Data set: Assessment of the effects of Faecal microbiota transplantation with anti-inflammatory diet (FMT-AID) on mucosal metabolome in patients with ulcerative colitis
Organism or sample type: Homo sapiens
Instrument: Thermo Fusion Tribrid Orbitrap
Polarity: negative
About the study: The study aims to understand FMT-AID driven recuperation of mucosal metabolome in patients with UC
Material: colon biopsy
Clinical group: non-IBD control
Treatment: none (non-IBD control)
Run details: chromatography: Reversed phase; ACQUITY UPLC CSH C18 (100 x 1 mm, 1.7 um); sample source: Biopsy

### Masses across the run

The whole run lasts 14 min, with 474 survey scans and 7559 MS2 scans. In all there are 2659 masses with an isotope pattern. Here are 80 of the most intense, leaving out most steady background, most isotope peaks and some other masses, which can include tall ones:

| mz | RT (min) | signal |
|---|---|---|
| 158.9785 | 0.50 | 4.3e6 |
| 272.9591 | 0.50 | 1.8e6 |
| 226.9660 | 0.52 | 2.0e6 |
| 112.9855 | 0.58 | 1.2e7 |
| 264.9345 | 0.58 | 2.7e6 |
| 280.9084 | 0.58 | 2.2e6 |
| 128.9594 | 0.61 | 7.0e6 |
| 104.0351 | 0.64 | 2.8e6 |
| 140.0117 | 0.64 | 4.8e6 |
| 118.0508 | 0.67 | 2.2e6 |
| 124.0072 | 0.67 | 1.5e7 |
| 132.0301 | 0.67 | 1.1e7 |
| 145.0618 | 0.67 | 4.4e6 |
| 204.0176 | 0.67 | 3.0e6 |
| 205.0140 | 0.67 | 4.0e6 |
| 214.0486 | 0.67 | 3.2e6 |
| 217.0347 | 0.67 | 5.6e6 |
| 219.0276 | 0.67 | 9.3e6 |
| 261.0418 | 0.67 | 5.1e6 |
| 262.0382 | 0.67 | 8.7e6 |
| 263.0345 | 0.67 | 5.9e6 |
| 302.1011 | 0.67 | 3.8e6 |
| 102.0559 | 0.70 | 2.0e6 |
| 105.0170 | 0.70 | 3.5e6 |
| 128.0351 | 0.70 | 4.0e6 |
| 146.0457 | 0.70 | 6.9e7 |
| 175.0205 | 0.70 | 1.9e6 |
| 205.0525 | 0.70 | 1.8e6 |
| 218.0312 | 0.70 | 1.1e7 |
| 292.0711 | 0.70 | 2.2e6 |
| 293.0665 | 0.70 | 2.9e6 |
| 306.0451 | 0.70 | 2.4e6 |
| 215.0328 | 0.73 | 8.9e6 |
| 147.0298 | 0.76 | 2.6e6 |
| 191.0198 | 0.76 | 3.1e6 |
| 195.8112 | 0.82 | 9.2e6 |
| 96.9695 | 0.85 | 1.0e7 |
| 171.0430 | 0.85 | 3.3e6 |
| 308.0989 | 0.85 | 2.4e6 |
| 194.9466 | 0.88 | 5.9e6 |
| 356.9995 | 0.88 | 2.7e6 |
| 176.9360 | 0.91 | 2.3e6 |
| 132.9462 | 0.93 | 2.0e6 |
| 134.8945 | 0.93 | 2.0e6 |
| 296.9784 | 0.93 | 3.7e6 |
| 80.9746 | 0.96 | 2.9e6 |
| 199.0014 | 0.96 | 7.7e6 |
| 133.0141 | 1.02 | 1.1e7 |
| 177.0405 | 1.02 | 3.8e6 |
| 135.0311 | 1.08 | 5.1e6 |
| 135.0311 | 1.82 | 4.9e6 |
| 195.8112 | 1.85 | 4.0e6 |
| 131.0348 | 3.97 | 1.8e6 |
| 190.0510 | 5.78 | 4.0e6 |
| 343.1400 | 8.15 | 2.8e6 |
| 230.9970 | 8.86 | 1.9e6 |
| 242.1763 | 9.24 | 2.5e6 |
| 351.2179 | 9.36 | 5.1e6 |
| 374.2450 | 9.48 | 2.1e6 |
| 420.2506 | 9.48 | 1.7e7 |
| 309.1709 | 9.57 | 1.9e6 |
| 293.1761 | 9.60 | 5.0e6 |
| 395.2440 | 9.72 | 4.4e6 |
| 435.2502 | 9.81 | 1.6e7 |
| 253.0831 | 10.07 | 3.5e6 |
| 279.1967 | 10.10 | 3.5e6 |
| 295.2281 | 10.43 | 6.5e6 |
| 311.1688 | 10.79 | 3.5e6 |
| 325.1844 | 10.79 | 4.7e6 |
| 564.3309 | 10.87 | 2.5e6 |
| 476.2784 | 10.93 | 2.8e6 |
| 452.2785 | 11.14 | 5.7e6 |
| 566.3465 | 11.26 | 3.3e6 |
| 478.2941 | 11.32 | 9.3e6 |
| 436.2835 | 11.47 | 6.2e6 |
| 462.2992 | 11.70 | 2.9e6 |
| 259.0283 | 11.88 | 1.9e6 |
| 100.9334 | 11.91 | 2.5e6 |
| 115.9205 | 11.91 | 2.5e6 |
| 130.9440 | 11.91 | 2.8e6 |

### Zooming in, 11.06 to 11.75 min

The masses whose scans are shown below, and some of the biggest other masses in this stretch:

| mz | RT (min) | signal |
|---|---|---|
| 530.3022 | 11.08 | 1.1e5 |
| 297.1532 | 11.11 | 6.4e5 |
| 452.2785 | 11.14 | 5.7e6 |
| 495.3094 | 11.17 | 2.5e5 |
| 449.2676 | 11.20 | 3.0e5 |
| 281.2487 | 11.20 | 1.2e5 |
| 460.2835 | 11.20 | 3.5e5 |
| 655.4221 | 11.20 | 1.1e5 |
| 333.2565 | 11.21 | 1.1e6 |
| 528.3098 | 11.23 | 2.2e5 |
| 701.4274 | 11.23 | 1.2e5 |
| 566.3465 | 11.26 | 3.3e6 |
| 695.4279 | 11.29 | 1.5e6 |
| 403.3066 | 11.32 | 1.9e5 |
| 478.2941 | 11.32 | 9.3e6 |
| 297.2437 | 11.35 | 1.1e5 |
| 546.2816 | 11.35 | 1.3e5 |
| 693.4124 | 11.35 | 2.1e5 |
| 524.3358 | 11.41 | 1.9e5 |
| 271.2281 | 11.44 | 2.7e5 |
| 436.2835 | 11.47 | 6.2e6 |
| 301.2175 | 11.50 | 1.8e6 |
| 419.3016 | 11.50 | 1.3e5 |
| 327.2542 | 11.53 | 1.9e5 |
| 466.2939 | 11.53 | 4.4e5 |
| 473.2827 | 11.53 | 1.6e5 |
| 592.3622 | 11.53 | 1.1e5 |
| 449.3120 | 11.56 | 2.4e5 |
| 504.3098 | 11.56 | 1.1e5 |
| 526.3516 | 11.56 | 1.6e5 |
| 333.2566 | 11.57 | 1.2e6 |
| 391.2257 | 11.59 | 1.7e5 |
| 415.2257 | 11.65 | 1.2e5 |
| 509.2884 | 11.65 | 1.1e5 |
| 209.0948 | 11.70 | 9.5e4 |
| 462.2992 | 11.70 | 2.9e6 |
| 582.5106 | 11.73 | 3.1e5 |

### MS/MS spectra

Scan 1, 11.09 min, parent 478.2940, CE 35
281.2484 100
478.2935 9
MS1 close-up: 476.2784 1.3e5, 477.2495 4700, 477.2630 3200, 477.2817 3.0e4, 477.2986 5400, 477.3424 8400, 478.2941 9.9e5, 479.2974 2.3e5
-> [M-H]- of LPE 18:1, C23H46NO7P (rule-based lipid annotation).
Peak assignments:
478.2935 precursor
281.2484 C18H33O2-

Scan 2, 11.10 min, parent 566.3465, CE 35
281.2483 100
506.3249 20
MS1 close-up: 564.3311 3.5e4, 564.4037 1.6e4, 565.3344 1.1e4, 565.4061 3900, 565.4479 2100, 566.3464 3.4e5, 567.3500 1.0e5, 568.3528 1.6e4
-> LPC 18:1, C26H52NO7P, [M+HCOO]-; lysophosphatidylcholine by its class-specific fragments.
Peak assignments:
506.3249 C25H49NO7P- loss of C2H4O2
281.2483 C18H33O2-

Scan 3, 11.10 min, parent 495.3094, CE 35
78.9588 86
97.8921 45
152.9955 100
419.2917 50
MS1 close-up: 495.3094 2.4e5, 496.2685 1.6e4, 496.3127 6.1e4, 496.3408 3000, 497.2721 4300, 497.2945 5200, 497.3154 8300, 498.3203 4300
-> Ion formula C24H48O8P-; adduct and structure open. Estimated probability 0.90.
Peak assignments:
419.2917 C22H44O5P- loss of C2H4O3
152.9955 C3H6O5P-
78.9588 O3P-

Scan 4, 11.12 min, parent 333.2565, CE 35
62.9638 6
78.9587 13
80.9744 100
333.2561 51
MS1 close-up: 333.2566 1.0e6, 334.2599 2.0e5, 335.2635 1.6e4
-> Ion C18H38O3P-, likely [M-H]- of C18H39O3P; structure open. Estimated probability 0.95.
Ranked candidates for C18H39O3P [M-H]-:
CCCCCCCCCCCCCCCCCCO[PH](=O)O (0.29)
octadecan-3-yl dihydrogen phosphite, CCCCCCCCCCCCCCCC(CC)OP(O)O (0.03)
CC(C)CCCCCCCCCCCCCCCOP(O)O (in silico) (0.03)
other (0.65)
Peak assignments:
333.2561 precursor
80.9744 H2O3P-
78.9587 O3P-

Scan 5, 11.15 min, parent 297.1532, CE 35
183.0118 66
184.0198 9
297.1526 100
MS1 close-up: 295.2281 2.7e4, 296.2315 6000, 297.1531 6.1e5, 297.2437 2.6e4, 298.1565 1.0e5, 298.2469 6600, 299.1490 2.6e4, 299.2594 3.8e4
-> Ion C16H25O3S-, likely [M-H]- of C16H26O3S; structure open. Estimated probability 1.00.
Ranked candidates for C16H26O3S [M-H]-:
4-decan-3-ylbenzenesulfonic acid, CCCCCCCC(CC)c1ccc(S(=O)(=O)O)cc1 (0.19)
4-decan-2-ylbenzenesulfonic acid, CCCCCCCCC(C)c1ccc(S(=O)(=O)O)cc1 (0.07)
4-decylbenzenesulfonic acid, CCCCCCCCCCc1ccc(S(=O)(=O)O)cc1 (0.05)
4-decan-5-ylbenzenesulfonic acid, CCCCCC(CCCC)c1ccc(S(=O)(=O)O)cc1 (0.04)
C10-LAS, CCCCCCC(CCC)c1ccc(S(=O)(=O)O)cc1 (0.04)
other (0.61)
Peak assignments:
297.1526 precursor
184.0198 C8H8O3S-•
183.0118 C8H7O3S-

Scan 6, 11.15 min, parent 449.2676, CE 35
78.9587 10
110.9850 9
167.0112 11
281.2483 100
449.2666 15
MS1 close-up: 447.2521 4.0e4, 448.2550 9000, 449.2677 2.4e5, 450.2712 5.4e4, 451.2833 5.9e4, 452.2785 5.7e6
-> Ion formula C22H42O7P-; adduct and structure open. Estimated probability 0.99. Likely class: Glycerophospholipids.
Peak assignments:
449.2666 precursor
281.2483 C18H33O2-
167.0112 C4H8O5P-
110.9850 CH4O4P-
78.9587 O3P-

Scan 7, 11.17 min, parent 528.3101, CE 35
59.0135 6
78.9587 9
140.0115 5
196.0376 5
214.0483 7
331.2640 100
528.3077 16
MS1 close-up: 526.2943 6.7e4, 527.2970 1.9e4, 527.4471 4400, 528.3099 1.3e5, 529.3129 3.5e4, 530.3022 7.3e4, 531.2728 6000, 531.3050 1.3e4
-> lysophosphatidylethanolamine; LPE 22:4; C27H48NO7P; [M-H]-.
Peak assignments:
528.3077 precursor
331.2640 C22H35O2-
214.0483 C5H13NO6P-
196.0376 C5H11NO5P-
140.0115 C2H7NO4P-
78.9587 O3P-
59.0135 C2H3O2-

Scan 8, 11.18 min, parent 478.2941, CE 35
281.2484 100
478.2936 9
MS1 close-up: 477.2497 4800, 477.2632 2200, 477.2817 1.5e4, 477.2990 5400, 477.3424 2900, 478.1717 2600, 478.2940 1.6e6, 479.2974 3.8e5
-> Lipid: LPE 18:1 (C23H46NO7P, [M-H]-).
Peak assignments:
478.2936 precursor
281.2484 C18H33O2-

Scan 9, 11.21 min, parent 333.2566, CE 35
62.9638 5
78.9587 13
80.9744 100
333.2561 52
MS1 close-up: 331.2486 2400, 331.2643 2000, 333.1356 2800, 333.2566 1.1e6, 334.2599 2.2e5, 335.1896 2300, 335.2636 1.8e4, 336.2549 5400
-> Ion C18H38O3P-, likely [M-H]- of C18H39O3P; structure open. Estimated probability 0.95.
Ranked candidates for C18H39O3P [M-H]-:
CCCCCCCCCCCCCCCCCCO[PH](=O)O (0.29)
octadecan-3-yl dihydrogen phosphite, CCCCCCCCCCCCCCCC(CC)OP(O)O (0.03)
CC(C)CCCCCCCCCCCCCCCOP(O)O (in silico) (0.03)
other (0.65)
Peak assignments:
333.2561 precursor
80.9744 H2O3P-
78.9587 O3P-

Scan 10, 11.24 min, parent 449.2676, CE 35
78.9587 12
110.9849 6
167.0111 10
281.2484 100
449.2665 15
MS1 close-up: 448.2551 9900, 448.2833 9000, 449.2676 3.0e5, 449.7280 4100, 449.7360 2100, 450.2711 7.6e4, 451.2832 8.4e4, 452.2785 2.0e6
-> Ion formula C22H42O7P-; adduct and structure open. Estimated probability 0.99.
Peak assignments:
449.2665 precursor
281.2484 C18H33O2-
167.0111 C4H8O5P-
110.9849 CH4O4P-
78.9587 O3P-

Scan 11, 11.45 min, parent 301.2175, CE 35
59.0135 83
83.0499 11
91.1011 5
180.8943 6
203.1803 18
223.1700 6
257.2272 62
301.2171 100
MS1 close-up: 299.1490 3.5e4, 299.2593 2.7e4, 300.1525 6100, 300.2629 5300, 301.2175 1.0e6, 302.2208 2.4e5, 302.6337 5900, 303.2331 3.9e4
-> Lipid FA 20:5 (C20H30O2, [M-H]-); chains and positions are not fixed. Estimated probability 0.91.
Peak assignments:
301.2171 precursor
257.2272 C19H29- loss of CO2
223.1700 C14H23O2- loss of C6H6
203.1803 C15H23- loss of C5H6O2
83.0499 C5H7O-
59.0135 C2H3O2-

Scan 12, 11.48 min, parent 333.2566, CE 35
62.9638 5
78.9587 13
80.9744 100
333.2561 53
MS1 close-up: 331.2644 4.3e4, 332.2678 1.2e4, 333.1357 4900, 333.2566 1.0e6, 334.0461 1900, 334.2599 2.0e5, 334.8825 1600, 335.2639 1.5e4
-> Ion C18H38O3P-, likely [M-H]- of C18H39O3P; structure open. Estimated probability 0.95.
Ranked candidates for C18H39O3P [M-H]-:
CCCCCCCCCCCCCCCCCCO[PH](=O)O (0.29)
octadecan-3-yl dihydrogen phosphite, CCCCCCCCCCCCCCCC(CC)OP(O)O (0.03)
CC(C)CCCCCCCCCCCCCCCOP(O)O (in silico) (0.03)
other (0.65)
Peak assignments:
333.2561 precursor
80.9744 H2O3P-
78.9587 O3P-

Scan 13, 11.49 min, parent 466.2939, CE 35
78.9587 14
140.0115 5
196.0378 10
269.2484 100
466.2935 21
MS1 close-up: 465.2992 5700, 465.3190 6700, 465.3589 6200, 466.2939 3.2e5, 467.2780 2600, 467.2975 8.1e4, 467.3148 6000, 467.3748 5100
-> [M-H]- of LPE 17:0, C22H46NO7P (rule-based lipid annotation).
Peak assignments:
466.2935 precursor
269.2484 C17H33O2-
196.0378 C5H11NO5P-
140.0115 C2H7NO4P-
78.9587 O3P-

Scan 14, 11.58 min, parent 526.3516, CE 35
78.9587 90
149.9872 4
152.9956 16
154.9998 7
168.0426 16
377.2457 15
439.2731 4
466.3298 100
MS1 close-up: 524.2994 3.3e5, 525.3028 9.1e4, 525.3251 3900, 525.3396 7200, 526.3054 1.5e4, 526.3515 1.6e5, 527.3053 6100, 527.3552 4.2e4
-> Ion formula C25H53NO8P-; adduct and structure open. Estimated probability 0.98.
Peak assignments:
466.3298 C23H49NO6P- loss of C2H4O2
377.2457 C19H38O5P-
168.0426 C4H11NO4P-
152.9956 C3H6O5P-
78.9587 O3P-

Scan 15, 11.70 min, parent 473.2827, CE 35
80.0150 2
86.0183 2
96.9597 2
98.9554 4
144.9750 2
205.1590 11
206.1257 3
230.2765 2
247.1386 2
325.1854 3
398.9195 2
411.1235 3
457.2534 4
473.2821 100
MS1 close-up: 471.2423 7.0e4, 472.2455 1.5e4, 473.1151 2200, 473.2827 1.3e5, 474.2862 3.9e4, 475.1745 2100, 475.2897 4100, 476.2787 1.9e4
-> Tentative composition C28H42O4P-. This scan alone may not settle the call.

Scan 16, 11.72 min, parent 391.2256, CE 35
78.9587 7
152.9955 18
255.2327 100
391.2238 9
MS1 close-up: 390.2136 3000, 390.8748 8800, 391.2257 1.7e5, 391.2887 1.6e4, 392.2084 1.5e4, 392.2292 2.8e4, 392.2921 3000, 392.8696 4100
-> Tentatively CPA(16:0/0:0), CCCCCCCCCCCCCCCC(=O)OCC1COP(=O)(O)O1 or a related isomer (C19H37O6P, [M-H]-). Estimated probability 0.63.
Peak assignments:
391.2238 precursor
255.2327 C16H31O2-
152.9955 C3H6O5P-
78.9587 O3P-

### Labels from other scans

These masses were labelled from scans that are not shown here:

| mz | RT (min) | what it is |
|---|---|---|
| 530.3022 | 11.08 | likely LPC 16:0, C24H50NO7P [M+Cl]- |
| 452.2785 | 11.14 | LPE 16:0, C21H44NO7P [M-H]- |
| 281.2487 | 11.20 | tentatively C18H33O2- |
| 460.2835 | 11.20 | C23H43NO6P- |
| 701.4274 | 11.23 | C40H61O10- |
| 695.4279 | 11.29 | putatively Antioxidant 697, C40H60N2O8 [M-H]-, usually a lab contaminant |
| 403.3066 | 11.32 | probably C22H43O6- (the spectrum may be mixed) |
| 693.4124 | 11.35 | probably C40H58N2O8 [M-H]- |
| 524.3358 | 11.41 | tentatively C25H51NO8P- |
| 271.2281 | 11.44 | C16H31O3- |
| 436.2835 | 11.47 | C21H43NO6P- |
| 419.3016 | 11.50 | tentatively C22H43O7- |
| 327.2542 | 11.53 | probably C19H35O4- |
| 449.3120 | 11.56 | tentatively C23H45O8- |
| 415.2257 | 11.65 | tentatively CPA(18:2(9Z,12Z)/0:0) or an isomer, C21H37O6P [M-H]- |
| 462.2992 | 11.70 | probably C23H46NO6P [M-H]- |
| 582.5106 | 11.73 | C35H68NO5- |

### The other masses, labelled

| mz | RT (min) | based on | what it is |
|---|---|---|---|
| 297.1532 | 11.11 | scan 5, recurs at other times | probably C16H26O3S [M-H]- (perhaps background, or a peak's tail) |
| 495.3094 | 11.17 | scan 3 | C24H48O8P- |
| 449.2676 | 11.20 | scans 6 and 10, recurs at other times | C22H42O7P- (perhaps background, or a peak's tail) |
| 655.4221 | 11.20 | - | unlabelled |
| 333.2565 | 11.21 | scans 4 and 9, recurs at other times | probably C18H39O3P [M-H]- (perhaps background, or a peak's tail) |
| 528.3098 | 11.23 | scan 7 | LPE 22:4, C27H48NO7P [M-H]- |
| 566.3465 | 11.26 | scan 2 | LPC 18:1, C26H52NO7P [M+HCOO]- |
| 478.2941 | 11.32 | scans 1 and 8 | LPE 18:1, C23H46NO7P [M-H]- |
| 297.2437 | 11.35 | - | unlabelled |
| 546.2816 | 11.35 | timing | probably [M-H+HCOONa]- of the molecule that gives 478.2941 (LPE 18:1) |
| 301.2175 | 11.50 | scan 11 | FA 20:5, C20H30O2 [M-H]- |
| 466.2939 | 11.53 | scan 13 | LPE 17:0, C22H46NO7P [M-H]- |
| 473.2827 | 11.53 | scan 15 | tentatively C28H42O4P- |
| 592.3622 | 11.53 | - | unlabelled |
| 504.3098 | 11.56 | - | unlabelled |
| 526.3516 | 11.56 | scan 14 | C25H53NO8P- |
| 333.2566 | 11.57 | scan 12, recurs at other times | probably C18H39O3P [M-H]- (perhaps background, or a peak's tail) |
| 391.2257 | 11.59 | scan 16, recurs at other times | tentatively CPA(16:0/0:0) or an isomer, C19H37O6P [M-H]- (perhaps background, or a peak's tail) |
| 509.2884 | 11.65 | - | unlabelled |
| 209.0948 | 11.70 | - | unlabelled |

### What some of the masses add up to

- At 11.32 min, 2 masses probably come from one molecule, LPE 18:1 (C23H46NO7P): 478.2941 [M-H]- and 546.2816 [M-H+HCOONa]-.